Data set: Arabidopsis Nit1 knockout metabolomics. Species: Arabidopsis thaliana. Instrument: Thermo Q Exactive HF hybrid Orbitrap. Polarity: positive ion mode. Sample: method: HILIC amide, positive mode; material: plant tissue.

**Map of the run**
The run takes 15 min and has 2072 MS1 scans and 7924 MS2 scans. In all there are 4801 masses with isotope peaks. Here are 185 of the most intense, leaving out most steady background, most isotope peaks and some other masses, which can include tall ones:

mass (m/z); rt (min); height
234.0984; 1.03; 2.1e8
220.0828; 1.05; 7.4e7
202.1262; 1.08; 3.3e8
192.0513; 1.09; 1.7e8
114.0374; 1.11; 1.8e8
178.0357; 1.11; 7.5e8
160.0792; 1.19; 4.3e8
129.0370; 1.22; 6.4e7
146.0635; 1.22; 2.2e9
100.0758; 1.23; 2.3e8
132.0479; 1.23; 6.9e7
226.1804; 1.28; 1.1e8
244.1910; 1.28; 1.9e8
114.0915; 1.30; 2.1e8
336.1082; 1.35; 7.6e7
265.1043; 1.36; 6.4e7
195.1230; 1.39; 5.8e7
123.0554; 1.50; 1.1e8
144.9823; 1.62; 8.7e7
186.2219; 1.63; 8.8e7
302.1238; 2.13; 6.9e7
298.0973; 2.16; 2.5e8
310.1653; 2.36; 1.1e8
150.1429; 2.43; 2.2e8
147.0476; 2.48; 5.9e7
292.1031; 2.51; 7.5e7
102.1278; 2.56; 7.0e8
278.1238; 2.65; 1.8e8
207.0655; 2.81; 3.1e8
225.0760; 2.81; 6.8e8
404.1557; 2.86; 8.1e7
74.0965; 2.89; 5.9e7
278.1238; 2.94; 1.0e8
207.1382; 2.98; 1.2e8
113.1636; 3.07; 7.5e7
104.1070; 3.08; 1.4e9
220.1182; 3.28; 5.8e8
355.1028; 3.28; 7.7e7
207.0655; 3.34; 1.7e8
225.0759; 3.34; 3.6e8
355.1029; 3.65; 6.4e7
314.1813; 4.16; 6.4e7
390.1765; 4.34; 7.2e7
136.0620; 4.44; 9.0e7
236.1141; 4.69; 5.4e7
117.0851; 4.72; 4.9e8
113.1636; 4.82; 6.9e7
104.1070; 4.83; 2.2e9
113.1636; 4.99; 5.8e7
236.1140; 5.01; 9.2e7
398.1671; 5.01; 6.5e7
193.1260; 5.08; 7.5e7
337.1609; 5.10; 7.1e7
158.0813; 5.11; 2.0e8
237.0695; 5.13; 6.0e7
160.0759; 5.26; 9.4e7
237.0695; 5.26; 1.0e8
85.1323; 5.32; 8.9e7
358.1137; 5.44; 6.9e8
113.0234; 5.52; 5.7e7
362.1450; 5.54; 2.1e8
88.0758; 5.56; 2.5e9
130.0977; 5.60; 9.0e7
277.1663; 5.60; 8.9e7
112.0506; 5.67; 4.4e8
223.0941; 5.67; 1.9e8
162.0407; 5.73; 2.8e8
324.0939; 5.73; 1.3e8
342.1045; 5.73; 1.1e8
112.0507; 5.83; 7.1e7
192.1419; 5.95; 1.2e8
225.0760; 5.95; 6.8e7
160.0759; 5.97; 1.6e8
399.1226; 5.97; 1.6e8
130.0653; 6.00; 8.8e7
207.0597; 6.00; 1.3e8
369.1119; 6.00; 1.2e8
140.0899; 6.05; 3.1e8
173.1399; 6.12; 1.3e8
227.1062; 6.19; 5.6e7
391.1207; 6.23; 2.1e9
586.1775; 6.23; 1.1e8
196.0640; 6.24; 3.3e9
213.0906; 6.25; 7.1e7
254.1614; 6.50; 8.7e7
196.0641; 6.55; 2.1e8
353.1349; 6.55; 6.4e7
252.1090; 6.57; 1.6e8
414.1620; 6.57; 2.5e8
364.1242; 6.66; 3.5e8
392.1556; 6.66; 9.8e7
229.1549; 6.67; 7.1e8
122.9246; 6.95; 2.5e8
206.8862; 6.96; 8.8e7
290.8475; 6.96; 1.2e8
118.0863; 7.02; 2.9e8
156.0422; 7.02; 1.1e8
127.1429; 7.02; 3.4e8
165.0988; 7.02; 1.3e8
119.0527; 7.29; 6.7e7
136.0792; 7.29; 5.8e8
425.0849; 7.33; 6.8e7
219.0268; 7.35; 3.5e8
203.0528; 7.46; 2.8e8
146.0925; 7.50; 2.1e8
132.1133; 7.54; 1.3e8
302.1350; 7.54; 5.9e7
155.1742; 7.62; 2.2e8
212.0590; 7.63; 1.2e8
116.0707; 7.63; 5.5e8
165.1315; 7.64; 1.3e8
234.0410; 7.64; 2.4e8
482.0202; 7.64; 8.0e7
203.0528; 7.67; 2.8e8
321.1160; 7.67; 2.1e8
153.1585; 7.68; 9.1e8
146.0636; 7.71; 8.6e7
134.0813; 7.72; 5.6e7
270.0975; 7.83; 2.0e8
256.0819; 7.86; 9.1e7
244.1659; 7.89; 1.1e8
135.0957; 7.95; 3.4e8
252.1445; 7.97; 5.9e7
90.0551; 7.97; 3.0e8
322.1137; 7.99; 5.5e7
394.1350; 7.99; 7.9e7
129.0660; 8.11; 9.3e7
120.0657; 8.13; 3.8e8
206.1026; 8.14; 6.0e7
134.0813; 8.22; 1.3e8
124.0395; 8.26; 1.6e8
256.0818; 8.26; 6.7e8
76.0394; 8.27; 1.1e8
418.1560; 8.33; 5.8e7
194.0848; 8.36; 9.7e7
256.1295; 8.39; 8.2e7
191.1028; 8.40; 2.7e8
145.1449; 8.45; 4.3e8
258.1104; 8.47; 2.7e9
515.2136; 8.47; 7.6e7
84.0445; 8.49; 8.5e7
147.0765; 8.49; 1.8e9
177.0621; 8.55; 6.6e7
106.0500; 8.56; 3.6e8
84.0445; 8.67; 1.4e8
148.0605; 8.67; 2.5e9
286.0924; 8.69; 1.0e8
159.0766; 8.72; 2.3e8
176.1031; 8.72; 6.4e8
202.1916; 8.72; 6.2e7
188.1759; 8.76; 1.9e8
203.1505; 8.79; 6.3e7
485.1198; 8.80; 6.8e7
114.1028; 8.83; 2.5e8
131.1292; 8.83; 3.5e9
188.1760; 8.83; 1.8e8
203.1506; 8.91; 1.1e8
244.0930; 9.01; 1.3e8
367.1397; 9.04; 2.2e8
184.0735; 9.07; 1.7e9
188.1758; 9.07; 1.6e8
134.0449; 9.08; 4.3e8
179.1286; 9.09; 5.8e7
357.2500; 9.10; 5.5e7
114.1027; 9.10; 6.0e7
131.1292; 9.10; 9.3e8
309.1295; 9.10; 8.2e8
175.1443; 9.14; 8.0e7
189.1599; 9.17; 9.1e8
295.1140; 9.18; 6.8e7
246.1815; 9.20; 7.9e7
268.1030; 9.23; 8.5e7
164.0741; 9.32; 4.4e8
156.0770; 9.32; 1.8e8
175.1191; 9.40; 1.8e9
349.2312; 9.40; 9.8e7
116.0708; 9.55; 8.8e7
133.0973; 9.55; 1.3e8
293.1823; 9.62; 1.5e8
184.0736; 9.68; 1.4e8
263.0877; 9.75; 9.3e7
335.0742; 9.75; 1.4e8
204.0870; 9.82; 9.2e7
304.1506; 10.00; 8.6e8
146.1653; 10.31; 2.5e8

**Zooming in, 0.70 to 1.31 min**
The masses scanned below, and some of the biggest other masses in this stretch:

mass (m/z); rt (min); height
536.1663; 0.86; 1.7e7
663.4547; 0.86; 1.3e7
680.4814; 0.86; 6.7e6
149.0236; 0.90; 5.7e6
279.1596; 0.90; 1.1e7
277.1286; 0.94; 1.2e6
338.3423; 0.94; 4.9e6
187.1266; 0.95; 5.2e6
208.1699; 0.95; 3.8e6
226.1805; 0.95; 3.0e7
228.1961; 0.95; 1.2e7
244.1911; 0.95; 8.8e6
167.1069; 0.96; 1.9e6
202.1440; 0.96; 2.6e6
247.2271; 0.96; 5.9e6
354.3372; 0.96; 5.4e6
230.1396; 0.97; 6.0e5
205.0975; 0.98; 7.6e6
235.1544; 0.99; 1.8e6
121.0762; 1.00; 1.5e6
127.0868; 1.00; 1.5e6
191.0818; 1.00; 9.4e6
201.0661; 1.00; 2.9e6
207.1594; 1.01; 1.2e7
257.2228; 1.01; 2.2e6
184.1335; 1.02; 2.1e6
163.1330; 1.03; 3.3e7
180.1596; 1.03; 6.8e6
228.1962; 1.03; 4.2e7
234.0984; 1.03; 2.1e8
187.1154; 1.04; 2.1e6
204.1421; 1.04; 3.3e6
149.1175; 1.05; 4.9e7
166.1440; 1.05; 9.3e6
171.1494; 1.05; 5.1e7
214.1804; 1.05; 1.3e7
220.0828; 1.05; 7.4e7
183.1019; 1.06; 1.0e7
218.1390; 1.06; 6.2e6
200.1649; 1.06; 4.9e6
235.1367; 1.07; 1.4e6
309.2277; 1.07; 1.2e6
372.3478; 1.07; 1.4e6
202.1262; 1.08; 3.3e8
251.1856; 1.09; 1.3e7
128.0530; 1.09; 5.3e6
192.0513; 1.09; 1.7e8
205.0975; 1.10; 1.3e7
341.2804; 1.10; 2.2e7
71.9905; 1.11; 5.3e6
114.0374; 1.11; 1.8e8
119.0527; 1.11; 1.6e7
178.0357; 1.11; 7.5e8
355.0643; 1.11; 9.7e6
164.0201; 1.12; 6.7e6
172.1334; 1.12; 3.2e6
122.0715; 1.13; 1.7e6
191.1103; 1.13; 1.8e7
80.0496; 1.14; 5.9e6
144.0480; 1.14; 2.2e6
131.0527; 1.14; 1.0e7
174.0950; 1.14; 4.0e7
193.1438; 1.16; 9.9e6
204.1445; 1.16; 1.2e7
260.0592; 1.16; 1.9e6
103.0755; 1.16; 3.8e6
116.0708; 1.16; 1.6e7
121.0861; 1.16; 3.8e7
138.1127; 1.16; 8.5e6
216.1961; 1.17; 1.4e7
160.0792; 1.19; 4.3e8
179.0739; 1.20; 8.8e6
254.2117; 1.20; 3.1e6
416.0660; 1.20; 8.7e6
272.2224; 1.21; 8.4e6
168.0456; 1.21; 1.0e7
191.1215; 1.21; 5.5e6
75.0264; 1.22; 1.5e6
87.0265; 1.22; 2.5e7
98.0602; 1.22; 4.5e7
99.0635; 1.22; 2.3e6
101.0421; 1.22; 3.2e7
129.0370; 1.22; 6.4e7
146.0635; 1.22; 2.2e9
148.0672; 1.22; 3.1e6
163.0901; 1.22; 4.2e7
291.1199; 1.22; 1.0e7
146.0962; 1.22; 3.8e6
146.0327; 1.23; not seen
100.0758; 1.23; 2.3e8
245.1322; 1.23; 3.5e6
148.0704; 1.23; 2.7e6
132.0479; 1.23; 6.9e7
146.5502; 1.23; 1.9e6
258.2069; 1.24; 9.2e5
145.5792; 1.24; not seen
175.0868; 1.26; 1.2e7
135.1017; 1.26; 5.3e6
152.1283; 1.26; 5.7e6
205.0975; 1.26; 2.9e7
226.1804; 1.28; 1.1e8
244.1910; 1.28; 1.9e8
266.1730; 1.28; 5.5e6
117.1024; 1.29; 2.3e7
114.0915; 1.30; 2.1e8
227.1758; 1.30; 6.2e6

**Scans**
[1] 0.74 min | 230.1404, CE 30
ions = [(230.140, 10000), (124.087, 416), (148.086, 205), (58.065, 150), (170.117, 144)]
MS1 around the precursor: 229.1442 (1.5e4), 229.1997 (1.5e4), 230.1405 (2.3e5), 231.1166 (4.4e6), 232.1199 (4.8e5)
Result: Best ion formula, uncertain: C12H16N5+. A better scan would help confirm this.
Peak assignments:
  58.065 = C3H8N+
  124.087 = C6H10N3+
  148.086 = C8H10N3+ loss of C4H6N2
  230.140 = C12H16N5+ (precursor)

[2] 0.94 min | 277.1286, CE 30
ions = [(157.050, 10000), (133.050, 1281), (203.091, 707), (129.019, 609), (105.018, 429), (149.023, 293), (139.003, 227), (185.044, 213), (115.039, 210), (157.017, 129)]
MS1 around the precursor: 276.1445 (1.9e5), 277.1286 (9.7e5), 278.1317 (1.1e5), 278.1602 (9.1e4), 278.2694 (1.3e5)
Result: [M+H]+ of Triethyl citrate (C12H20O7); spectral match. CCOC(=O)CC(O)(CC(=O)OCC)C(=O)OCC.
Peak assignments:
  105.018 = C3H5O4+
  115.039 = C5H7O3+
  129.019 = C5H5O4+
  133.050 = C5H9O4+
  157.050 = C7H9O4+
  203.091 = C9H15O5+ loss of C3H6O2

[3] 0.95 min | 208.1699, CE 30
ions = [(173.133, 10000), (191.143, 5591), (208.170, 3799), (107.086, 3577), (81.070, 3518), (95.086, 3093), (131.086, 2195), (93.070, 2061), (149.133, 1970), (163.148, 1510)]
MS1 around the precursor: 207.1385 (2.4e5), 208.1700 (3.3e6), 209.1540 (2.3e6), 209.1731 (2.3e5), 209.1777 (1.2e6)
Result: Composition C13H22NO+; not identified further.
Peak assignments:
  81.070 = C6H9+
  93.070 = C7H9+
  95.086 = C7H11+
  107.086 = C8H11+
  131.086 = C10H11+
  149.133 = C11H17+ loss of C2H5NO
  163.148 = C12H19+ loss of CH3NO
  173.133 = C13H17+ loss of H2O + NH3
  191.143 = C13H19O+ loss of NH3
  208.170 = C13H22NO+ (precursor)

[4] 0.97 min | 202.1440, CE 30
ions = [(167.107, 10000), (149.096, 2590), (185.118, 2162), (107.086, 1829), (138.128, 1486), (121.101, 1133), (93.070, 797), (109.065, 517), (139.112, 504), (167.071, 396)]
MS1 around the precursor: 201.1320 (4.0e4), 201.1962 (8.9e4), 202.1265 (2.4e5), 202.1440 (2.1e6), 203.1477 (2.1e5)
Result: Composition C10H20NO3+; not identified further. Likely class: Lactones.
Peak assignments:
  93.070 = C7H9+
  107.086 = C8H11+
  109.065 = C7H9O+
  121.101 = C9H13+
  139.112 = C9H15O+ loss of CH5NO2
  149.096 = C10H13O+ loss of 2 H2O + NH3
  167.107 = C10H15O2+ loss of H2O + NH3
  185.118 = C10H17O3+ loss of NH3

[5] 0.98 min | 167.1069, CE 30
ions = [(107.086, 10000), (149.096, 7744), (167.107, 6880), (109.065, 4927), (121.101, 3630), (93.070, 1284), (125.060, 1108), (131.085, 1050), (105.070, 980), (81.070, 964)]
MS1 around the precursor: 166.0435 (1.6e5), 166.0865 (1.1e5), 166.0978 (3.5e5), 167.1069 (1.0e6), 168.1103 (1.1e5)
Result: Elutes with scan 4, which has this ion among its fragments, so it may be a piece broken off in the ion source. Going by this scan only: Composition C10H15O2+; not identified further. May be an in-source fragment.
Peak assignments:
  81.070 = C6H9+ loss of C4H6O2
  93.070 = C7H9+ loss of C3H6O2
  105.070 = C8H9+ loss of C2H6O2
  107.086 = C8H11+ loss of C2H4O2
  109.065 = C7H9O+ loss of C3H6O
  121.101 = C9H13+ loss of CH2O2
  125.060 = C7H9O2+ loss of C3H6
  131.085 = C10H11+ loss of 2 H2O
  149.096 = C10H13O+ loss of H2O
  167.107 = C10H15O2+ (precursor)

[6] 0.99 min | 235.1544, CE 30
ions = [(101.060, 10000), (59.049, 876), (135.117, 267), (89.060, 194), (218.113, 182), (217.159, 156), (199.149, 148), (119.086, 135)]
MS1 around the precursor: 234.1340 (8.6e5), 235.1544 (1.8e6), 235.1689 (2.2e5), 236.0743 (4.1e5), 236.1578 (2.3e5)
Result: Likely formula C11H22O5 ([M+H]+, ion C11H23O5+).
Peak assignments:
  59.049 = C3H7O+
  101.060 = C5H9O2+

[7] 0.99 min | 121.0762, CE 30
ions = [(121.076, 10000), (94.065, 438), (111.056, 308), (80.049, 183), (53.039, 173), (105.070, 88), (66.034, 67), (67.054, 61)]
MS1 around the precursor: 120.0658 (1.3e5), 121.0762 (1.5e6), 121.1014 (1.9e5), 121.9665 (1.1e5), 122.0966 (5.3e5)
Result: Composition C7H9N2+; not identified further.
Peak assignments:
  53.039 = C4H5+ loss of C3H4N2
  66.034 = C4H4N+ loss of C3H5N
  67.054 = C5H7+ loss of C2H2N2
  80.049 = C5H6N+ loss of C2H3N
  94.065 = C6H8N+ loss of HCN
  121.076 = C7H9N2+ (precursor)

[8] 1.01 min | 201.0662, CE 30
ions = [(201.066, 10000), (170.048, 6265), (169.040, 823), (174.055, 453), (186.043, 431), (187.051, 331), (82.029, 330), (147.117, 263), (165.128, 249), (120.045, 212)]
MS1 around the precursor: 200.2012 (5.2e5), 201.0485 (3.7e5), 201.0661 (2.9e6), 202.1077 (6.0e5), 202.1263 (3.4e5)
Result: Composition C11H9N2O2+; not identified further.
Peak assignments:
  82.029 = C4H4NO+
  170.048 = C10H6N2O+•
  174.055 = C10H8NO2+ loss of HCN
  187.051 = C10H7N2O2+ loss of CH2
  201.066 = C11H9N2O2+ (precursor)

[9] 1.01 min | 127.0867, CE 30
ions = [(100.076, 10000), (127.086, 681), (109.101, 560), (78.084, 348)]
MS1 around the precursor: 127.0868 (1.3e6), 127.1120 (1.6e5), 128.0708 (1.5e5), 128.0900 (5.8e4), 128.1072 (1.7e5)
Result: Likely formula C6H10N2O ([M+H]+, ion C6H11N2O+).
Peak assignments:
  100.076 = C5H10NO+ loss of HCN
  127.086 = C6H11N2O+ (precursor)
Ranked candidates for C6H10N2O [M+H]+:
  37% 4-Morpholineacetonitrile, N#CCN1CCOCC1
  63% something else

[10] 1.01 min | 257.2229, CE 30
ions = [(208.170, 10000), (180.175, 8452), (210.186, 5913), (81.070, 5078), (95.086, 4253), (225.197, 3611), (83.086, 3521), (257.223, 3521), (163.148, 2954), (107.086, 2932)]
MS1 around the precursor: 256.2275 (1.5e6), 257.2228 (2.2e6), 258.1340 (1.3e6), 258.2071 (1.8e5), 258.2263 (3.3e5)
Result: Composition C14H29N2O2+; not identified further. This ion alone may not settle the call.
Peak assignments:
  81.070 = C6H9+
  83.086 = C6H11+
  95.086 = C7H11+
  107.086 = C8H11+
  163.148 = C12H19+
  180.175 = C12H22N+ loss of C2H7NO2
  208.170 = C13H22NO+
  210.186 = C13H24NO+ loss of CH5NO
  225.197 = C13H25N2O+ loss of CH4O
  257.223 = C14H29N2O2+ (precursor)

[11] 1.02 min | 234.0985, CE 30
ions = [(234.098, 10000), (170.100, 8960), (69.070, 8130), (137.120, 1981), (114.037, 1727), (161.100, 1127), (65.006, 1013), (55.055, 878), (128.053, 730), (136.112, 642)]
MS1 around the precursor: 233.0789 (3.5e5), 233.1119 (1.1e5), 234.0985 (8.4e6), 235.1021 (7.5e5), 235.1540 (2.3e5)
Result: Composition C10H20NOS2+; not identified further.
Peak assignments:
  55.055 = C4H7+
  65.006 = CH5OS+
  69.070 = C5H9+
  114.037 = C5H8NS+
  128.053 = C6H10NS+
  136.112 = C9H14N+
  161.100 = C8H17OS+ loss of C2H3NS
  170.100 = C9H16NS+ loss of CH4OS
  234.098 = C10H20NOS2+ (precursor)

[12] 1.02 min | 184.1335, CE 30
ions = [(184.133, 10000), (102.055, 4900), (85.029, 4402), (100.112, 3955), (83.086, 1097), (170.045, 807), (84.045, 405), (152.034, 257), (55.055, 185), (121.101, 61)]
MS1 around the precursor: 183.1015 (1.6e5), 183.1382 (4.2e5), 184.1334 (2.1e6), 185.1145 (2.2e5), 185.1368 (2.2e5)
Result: Composition C10H18NO2+; not identified further.
Peak assignments:
  83.086 = C6H11+
  84.045 = C4H6NO+
  85.029 = C4H5O2+ loss of C6H13N
  100.112 = C6H14N+ loss of C4H4O2
  102.055 = C4H8NO2+ loss of C6H10
  184.133 = C10H18NO2+ (precursor)

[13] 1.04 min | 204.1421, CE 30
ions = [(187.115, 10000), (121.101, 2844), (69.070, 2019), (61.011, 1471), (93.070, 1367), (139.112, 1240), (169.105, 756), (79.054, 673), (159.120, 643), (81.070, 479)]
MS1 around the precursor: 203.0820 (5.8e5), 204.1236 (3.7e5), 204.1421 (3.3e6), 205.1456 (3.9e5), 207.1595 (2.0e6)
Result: Composition C10H22NOS+; not identified further.
Peak assignments:
  61.011 = C2H5S+
  69.070 = C5H9+
  79.054 = C6H7+
  81.070 = C6H9+
  93.070 = C7H9+
  121.101 = C9H13+
  139.112 = C9H15O+
  159.120 = C9H19S+ loss of CH3NO
  169.105 = C10H17S+ loss of H2O + NH3
  187.115 = C10H19OS+ loss of NH3

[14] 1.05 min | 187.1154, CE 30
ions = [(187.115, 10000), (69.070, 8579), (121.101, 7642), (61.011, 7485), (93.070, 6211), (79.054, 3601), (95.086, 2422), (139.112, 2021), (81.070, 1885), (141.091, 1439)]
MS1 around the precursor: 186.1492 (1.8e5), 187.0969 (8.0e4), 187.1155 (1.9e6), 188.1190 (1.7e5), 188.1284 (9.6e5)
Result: Elutes with scan 13, whose fragments include this mass, so it may be a piece formed before the scan. Going by this scan only: Composition C10H19OS+; not identified further.
Peak assignments:
  61.011 = C2H5S+
  69.070 = C5H9+
  79.054 = C6H7+
  81.070 = C6H9+
  93.070 = C7H9+
  95.086 = C7H11+ loss of C3H8OS
  121.101 = C9H13+
  139.112 = C9H15O+ loss of CH4S
  187.115 = C10H19OS+ (precursor)

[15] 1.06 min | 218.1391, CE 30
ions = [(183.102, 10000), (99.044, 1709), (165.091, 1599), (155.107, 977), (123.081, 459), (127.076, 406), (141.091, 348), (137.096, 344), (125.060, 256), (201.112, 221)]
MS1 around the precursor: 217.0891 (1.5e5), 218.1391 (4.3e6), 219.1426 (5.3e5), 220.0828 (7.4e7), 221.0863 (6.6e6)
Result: Composition C10H20NO4+; not identified further.
Peak assignments:
  99.044 = C5H7O2+
  123.081 = C8H11O+
  127.076 = C7H11O2+ loss of C3H9NO2
  155.107 = C9H15O2+ loss of CH5NO2
  165.091 = C10H13O2+ loss of 2 H2O + NH3
  183.102 = C10H15O3+ loss of H2O + NH3

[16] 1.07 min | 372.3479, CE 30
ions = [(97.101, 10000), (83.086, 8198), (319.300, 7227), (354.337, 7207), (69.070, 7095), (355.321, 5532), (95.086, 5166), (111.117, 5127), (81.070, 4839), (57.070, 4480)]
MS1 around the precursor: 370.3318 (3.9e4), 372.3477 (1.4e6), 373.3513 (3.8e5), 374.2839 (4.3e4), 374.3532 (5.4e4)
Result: Composition C22H46NO3+; not identified further.
Peak assignments:
  57.070 = C4H9+
  69.070 = C5H9+
  81.070 = C6H9+
  83.086 = C6H11+
  95.086 = C7H11+
  97.101 = C7H13+
  111.117 = C8H15+
  319.300 = C22H39O+ loss of 2 H2O + NH3
  354.337 = C22H44NO2+ loss of H2O
  355.321 = C22H43O3+ loss of NH3

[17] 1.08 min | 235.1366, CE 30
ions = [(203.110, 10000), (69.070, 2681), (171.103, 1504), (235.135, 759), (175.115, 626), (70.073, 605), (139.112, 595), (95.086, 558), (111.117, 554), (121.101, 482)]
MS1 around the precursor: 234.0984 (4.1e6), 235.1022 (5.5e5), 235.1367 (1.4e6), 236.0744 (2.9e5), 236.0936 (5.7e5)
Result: Likely formula C11H22O3S ([M+H]+, ion C11H23O3S+).
Peak assignments:
  69.070 = C5H9+
  95.086 = C7H11+
  111.117 = C8H15+
  121.101 = C9H13+
  139.112 = C9H15O+
  175.115 = C9H19OS+ loss of C2H4O2
  203.110 = C10H19O2S+ loss of CH4O
  235.135 = C11H23O3S+ (precursor)
Ranked candidates for C11H22O3S [M+H]+:
  19% COC(=O)CCCCCCCC[S+](C)[O-] (in silico)
  81% something else

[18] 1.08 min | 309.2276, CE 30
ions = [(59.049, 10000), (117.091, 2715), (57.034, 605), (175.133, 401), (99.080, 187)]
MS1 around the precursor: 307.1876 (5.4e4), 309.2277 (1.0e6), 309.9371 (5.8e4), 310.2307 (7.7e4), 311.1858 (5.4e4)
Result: Likely formula C15H32O6 ([M+H]+, ion C15H33O6+). Likely class: Organooxygen compounds.
Peak assignments:
  57.034 = C3H5O+
  59.049 = C3H7O+
  117.091 = C6H13O2+
  175.133 = C9H19O3+
Ranked candidates for C15H32O6 [M+H]+:
  28% PPG (5), CC(O)COC(C)COC(C)COC(C)COC(C)CO
  8% CC(O)COCC(C)OC(C)COCC(C)OC(C)CO
  4% CC(O)COC(C)COCC(C)OCC(C)OCC(C)O
  3% OCCCOCCCOCCCOCCCOCCCO
  57% something else

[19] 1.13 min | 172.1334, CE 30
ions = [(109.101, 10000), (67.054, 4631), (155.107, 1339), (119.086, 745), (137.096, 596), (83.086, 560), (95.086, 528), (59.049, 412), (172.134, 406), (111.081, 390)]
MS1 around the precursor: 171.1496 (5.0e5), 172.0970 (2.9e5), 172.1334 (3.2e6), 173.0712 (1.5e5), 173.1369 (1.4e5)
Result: Level 3: related to FA 9:2, with +H3N (+17.0265 Da). That gives C9H18NO2+. Likely change: ammonia added, most simply the ammonium adduct of the same compound. The scaffold is a hypothesis.
Peak assignments:
  59.049 = C3H7O+
  67.054 = C5H7+
  83.086 = C6H11+ loss of C3H7NO2
  95.086 = C7H11+ loss of C2H7NO2
  109.101 = C8H13+ loss of CH5NO2
  111.081 = C7H11O+ loss of C2H7NO
  119.086 = C9H11+ loss of 2 H2O + NH3
  137.096 = C9H13O+ loss of H2O + NH3
  155.107 = C9H15O2+ loss of NH3
  172.134 = C9H18NO2+ (precursor)

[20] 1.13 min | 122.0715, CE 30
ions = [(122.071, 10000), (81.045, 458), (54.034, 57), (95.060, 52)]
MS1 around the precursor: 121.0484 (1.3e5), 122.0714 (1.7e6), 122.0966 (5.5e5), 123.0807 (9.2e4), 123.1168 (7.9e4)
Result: Composition C6H8N3+; not identified further.
Peak assignments:
  54.034 = C3H4N+ loss of C3H4N2
  81.045 = C4H5N2+ loss of C2H3N
  95.060 = C5H7N2+ loss of HCN
  122.071 = C6H8N3+ (precursor)

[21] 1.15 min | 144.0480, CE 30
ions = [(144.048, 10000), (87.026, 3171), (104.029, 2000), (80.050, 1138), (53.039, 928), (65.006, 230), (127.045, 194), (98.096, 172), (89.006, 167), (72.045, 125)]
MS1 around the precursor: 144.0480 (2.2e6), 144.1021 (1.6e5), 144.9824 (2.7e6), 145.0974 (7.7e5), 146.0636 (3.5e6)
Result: Composition C6H10NOS+; not identified further.
Peak assignments:
  53.039 = C4H5+ loss of C2H5NOS
  65.006 = CH5OS+ loss of C5H5N
  80.050 = C5H6N+ loss of CH4OS
  87.026 = C4H7S+ loss of C2H3NO
  89.006 = C3H5OS+ loss of C3H5N
  144.048 = C6H10NOS+ (precursor)

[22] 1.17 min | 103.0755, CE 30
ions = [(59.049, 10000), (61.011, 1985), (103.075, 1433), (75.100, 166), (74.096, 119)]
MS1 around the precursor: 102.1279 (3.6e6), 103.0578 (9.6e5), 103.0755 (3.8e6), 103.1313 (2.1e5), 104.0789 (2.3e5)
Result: Composition C5H11O2+; not identified further. May be an in-source fragment.
Peak assignments:
  59.049 = C3H7O+ loss of C2H4O
  103.075 = C5H11O2+ (precursor)

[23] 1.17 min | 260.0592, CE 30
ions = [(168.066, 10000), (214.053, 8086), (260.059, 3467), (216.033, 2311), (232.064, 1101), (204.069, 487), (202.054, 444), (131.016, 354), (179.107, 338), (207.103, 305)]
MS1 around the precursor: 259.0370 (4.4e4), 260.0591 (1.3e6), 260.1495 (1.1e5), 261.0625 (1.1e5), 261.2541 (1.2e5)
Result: Composition C10H14NO5S+; not identified further. Likely class: Carboxylic acids and derivatives.
Peak assignments:
  168.066 = C8H10NO3+ loss of C2H4O2S
  202.054 = C8H12NO3S+ loss of C2H2O2
  204.069 = C8H14NO3S+ loss of C2O2
  214.053 = C9H12NO3S+ loss of CH2O2
  216.033 = C8H10NO4S+ loss of C2H4O
  232.064 = C9H14NO4S+ loss of CO
  260.059 = C10H14NO5S+ (precursor)

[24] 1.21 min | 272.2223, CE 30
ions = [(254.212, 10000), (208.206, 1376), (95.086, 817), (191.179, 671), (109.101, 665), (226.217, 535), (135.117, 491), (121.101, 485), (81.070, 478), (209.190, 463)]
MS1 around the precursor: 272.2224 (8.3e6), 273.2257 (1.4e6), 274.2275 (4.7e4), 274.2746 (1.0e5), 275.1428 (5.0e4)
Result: Likely formula C15H29NO3 ([M+H]+, ion C15H30NO3+).
Peak assignments:
  81.070 = C6H9+
  95.086 = C7H11+
  109.101 = C8H13+
  121.101 = C9H13+
  135.117 = C10H15+
  191.179 = C14H23+
  208.206 = C14H26N+ loss of CH2O2 + H2O
  209.190 = C14H25O+ loss of CH5NO2
  226.217 = C14H28NO+ loss of CH2O2
  254.212 = C15H28NO2+ loss of H2O
Ranked candidates for C15H29NO3 [M+H]+:
  16% 15-amino-15-oxopentadecanoic acid, NC(=O)CCCCCCCCCCCCCC(=O)O (in silico)
  84% something else

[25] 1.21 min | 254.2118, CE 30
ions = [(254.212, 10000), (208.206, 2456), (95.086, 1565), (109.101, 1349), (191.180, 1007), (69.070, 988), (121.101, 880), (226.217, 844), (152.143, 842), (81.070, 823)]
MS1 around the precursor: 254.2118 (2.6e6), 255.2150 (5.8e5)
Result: Comes out with scan 24, and together they fit one molecule, C15H29NO3, as [M+H]+ there and [M+H-H2O]+ here. That would make the ion C15H28NO2+.
Peak assignments:
  69.070 = C5H9+
  81.070 = C6H9+
  95.086 = C7H11+
  109.101 = C8H13+
  121.101 = C9H13+
  152.143 = C10H18N+
  191.180 = C14H23+ loss of CH5NO2
  208.206 = C14H26N+ loss of CH2O2
  226.217 = C14H28NO+ loss of CO
  254.212 = C15H28NO2+ (precursor)

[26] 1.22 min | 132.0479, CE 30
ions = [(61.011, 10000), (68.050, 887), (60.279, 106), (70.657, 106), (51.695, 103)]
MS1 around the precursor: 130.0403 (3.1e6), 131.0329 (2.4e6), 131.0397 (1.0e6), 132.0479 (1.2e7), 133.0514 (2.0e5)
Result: Composition C5H10NOS+; not identified further. May be an in-source fragment.
Peak assignments:
  61.011 = C2H5S+ loss of C3H5NO
  68.050 = C4H6N+ loss of CH4OS

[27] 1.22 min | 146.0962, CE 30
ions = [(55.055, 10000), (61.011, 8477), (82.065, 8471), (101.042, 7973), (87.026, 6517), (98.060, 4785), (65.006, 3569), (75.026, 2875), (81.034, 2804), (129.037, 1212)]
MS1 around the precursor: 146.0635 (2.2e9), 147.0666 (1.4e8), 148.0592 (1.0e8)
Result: Best ion formula, uncertain: C10H12N+. Some main peaks are unassigned, so the spectrum may be mixed. The spectrum may be mixed.

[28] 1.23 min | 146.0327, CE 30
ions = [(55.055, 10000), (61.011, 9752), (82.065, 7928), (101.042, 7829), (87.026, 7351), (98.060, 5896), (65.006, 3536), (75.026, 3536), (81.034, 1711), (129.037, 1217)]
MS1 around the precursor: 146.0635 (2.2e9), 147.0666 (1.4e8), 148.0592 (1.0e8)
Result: Small ions: 81.034 C5H5O+. The spectrum may be mixed.

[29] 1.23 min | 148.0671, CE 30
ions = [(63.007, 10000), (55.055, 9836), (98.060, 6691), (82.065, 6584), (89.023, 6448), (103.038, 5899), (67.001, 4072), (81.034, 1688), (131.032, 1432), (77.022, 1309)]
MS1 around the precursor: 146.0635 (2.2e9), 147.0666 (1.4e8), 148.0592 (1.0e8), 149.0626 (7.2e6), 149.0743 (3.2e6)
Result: Unassigned. The spectrum may be mixed.

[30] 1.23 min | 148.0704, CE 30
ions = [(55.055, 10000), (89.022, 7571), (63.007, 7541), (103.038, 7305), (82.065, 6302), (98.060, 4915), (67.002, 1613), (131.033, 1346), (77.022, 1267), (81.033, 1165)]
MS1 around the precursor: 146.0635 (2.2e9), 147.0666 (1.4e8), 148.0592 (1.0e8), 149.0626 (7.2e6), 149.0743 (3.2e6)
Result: Best ion formula, uncertain: C6H12NOS+. The selected precursor is its M+2 isotope peak. The spectrum may be mixed.

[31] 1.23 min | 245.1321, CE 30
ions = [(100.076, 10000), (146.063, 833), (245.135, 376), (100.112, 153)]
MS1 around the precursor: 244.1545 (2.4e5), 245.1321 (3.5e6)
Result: Best ion formula, uncertain: C11H21N2O2S+.
Peak assignments:
  100.076 = C5H10NO+
  146.063 = C6H12NOS+ loss of C5H9NO

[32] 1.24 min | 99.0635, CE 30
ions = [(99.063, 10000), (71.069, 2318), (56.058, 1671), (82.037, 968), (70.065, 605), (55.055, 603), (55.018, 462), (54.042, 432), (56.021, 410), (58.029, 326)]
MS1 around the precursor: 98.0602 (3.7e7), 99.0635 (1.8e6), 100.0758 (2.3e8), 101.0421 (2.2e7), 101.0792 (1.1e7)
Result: Composition C5H8NO+; not identified further. The selected precursor is its M+1 isotope peak.

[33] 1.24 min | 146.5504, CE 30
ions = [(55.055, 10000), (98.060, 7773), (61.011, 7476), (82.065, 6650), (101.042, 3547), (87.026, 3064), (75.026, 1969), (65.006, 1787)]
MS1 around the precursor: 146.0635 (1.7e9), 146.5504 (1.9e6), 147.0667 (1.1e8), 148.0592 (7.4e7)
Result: Not annotated. The spectrum may be mixed.

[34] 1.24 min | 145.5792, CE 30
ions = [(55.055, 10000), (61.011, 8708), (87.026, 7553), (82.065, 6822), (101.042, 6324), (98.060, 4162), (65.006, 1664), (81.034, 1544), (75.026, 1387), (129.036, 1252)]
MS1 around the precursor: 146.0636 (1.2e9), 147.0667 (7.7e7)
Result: No confident match or formula.

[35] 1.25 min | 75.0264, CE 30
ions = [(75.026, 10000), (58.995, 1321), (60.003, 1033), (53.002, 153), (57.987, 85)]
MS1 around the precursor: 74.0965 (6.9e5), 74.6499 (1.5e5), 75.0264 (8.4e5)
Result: Composition C3H7S+; not identified further. May be an in-source fragment.
Peak assignments:
  58.995 = C2H3S+ loss of CH4
  75.026 = C3H7S+ (precursor)

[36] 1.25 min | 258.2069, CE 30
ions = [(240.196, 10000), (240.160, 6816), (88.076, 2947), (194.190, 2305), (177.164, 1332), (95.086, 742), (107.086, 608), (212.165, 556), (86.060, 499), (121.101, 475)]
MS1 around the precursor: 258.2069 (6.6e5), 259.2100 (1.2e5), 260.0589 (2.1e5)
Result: Composition C14H28NO3+; not identified further.
Peak assignments:
  86.060 = C4H8NO+
  88.076 = C4H10NO+
  95.086 = C7H11+
  107.086 = C8H11+
  121.101 = C9H13+
  177.164 = C13H21+
  194.190 = C13H24N+ loss of CH2O2 + H2O
  212.165 = C12H22NO2+ loss of C2H6O
  240.196 = C14H26NO2+ loss of H2O
Ranked candidates for C14H27NO3 [M+H]+:
  12% 14-amino-14-oxotetradecanoic acid, NC(=O)CCCCCCCCCCCCC(=O)O (in silico)
  88% something else

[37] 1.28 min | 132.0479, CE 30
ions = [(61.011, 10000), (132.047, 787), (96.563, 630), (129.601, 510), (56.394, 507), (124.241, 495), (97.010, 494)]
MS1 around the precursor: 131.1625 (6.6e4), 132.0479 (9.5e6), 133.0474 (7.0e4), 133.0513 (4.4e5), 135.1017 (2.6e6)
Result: Composition C5H10NOS+; not identified further. A better scan would help confirm this.
Peak assignments:
  61.011 = C2H5S+ loss of C3H5NO
  97.010 = C5H5S+ loss of H2O + NH3
  132.047 = C5H10NOS+ (precursor)

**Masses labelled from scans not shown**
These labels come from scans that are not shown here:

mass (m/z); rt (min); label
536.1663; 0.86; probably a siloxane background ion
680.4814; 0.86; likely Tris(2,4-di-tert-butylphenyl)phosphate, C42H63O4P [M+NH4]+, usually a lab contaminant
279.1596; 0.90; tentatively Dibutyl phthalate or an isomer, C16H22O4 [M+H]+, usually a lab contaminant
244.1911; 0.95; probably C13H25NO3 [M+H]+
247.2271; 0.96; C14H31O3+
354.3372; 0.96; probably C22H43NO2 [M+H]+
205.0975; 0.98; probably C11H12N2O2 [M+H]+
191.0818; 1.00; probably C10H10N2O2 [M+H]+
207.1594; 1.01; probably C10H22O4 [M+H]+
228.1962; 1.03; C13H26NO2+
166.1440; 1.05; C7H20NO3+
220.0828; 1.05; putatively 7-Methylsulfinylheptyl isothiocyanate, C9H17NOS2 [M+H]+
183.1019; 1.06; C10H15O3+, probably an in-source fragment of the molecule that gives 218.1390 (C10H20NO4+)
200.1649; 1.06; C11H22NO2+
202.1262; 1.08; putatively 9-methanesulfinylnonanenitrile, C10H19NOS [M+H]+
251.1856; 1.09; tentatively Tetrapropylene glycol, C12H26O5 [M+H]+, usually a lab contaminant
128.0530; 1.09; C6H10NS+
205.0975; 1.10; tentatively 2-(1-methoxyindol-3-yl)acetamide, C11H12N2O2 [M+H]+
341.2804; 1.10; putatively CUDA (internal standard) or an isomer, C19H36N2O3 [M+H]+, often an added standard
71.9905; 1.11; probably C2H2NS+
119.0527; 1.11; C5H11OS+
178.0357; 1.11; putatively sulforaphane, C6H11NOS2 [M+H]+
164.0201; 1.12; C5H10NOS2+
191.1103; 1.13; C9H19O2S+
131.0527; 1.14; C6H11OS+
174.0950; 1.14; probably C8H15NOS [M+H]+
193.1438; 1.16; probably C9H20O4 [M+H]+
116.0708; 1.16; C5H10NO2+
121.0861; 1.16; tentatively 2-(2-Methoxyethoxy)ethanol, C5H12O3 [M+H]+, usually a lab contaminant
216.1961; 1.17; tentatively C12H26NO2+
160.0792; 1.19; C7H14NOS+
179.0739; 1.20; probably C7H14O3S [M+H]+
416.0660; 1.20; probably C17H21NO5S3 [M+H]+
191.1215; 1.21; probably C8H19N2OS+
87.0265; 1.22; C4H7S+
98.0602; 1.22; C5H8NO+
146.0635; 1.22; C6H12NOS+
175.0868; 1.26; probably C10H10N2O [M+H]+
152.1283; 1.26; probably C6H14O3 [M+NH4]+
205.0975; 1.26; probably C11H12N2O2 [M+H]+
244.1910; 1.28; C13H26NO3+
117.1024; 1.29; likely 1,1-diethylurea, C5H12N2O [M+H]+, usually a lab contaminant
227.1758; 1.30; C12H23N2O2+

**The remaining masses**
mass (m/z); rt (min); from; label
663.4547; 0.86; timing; probably [M+H]+ of the molecule that gives 680.4814 (likely Tris(2,4-di-tert-butylphenyl)phosphate), usually a lab contaminant
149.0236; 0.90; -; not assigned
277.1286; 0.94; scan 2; putatively Triethyl citrate, C12H20O7 [M+H]+, usually a lab contaminant
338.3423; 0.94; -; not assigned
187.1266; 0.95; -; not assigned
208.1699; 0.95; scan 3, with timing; probably [M+H-2H2O]+ of the molecule that gives 244.1911 (C13H25NO3)
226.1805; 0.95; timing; probably [M+H-H2O]+ of the molecule that gives 244.1911 (C13H25NO3)
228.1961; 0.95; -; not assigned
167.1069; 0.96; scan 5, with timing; C10H15O2+, probably an in-source fragment of the molecule that gives 202.1440 (C10H20NO3+)
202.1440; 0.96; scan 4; C10H20NO3+
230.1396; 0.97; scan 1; tentatively C12H16N5+
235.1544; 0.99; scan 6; probably C11H22O5 [M+H]+
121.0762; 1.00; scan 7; C7H9N2+
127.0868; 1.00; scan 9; probably C6H10N2O [M+H]+
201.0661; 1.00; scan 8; C11H9N2O2+
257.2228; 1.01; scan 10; probably C14H29N2O2+
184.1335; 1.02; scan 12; C10H18NO2+
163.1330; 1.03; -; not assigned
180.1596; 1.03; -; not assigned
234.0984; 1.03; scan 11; C10H20NOS2+
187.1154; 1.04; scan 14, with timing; C10H19OS+, probably an in-source fragment of the molecule that gives 204.1421 (C10H22NOS+)
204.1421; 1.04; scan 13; C10H22NOS+
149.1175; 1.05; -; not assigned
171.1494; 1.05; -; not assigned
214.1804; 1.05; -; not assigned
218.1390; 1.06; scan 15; C10H20NO4+
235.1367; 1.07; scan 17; probably C11H22O3S [M+H]+
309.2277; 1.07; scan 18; probably C15H32O6 [M+H]+
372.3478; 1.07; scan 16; C22H46NO3+
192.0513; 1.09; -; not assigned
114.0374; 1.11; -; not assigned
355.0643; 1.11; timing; probably [2M+H]+ of the molecule that gives 178.0357 (putatively sulforaphane)
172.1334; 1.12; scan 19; C9H18NO2+
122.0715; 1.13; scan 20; C6H8N3+
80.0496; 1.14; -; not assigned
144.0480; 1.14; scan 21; C6H10NOS+
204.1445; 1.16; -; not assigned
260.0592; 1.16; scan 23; C10H14NO5S+
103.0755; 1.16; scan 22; C5H11O2+
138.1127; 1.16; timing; probably [M+NH4]+ of the molecule that gives 121.0861 (tentatively 2-(2-Methoxyethoxy)ethanol), usually a lab contaminant
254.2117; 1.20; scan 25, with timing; probably [M+H-H2O]+ of the molecule that gives 272.2224 (C15H29NO3)
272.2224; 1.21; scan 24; probably C15H29NO3 [M+H]+
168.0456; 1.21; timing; probably [M+Na]+ of the molecule that gives 146.0635 (C6H11NOS)
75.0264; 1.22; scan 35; C3H7S+
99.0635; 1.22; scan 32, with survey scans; probably an isotope peak of 98.0602
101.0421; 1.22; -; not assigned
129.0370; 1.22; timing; probably [M+H-NH3]+ of the molecule that gives 146.0635 (C6H11NOS)
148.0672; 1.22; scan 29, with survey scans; probably an isotope peak of 146.0635
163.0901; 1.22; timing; probably [M+NH4]+ of the molecule that gives 146.0635 (C6H11NOS)
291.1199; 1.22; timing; probably [2M+H]+ of the molecule that gives 146.0635 (C6H11NOS)
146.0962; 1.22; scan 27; tentatively C10H12N+ (the spectrum may be mixed)
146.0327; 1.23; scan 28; not assigned
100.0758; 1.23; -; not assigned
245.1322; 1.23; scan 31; tentatively C11H21N2O2S+
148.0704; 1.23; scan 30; perhaps an isotope peak of C6H12NOS+
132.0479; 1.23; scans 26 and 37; C5H10NOS+
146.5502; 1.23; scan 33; not assigned
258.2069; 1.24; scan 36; C14H28NO3+
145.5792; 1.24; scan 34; not assigned
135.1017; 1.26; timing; probably [M+H]+ of the molecule that gives 152.1283 (C6H14O3)
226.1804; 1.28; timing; probably [M+H-H2O]+ of the molecule that gives 244.1910 (C13H25NO3)
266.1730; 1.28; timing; probably [M+Na]+ of the molecule that gives 244.1910 (C13H25NO3)
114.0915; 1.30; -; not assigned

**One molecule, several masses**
- At 0.86 min, 2 masses probably come from one molecule, likely Tris(2,4-di-tert-butylphenyl)phosphate (C42H63O4P), usually a lab contaminant: 680.4814 [M+NH4]+ and 663.4547 [M+H]+.
- At 0.95 min, 3 masses probably come from one molecule, C13H25NO3: 244.1911 [M+H]+, 226.1805 [M+H-H2O]+ and 208.1699 [M+H-2H2O]+.
- At 1.11 min, 2 masses probably come from one molecule, putatively sulforaphane (C6H11NOS2): 178.0357 [M+H]+ and 355.0643 [2M+H]+.
- At 1.16 min, 2 masses probably come from one molecule, tentatively 2-(2-Methoxyethoxy)ethanol (C5H12O3), usually a lab contaminant: 121.0861 [M+H]+ and 138.1127 [M+NH4]+.
- At 1.21 min, 2 masses probably come from one molecule, C15H29NO3: 272.2224 [M+H]+ and 254.2117 [M+H-H2O]+.
- At 1.22 min, 5 masses probably come from one molecule, C6H11NOS: 146.0635 [M+H]+, 168.0456 [M+Na]+, 163.0901 [M+NH4]+, 291.1199 [2M+H]+ and 129.0370 [M+H-NH3]+.
- At 1.26 min, 2 masses probably come from one molecule, C6H14O3: 152.1283 [M+NH4]+ and 135.1017 [M+H]+.
- At 1.28 min, 3 masses probably come from one molecule, C13H25NO3: 244.1910 [M+H]+, 266.1730 [M+Na]+ and 226.1804 [M+H-H2O]+.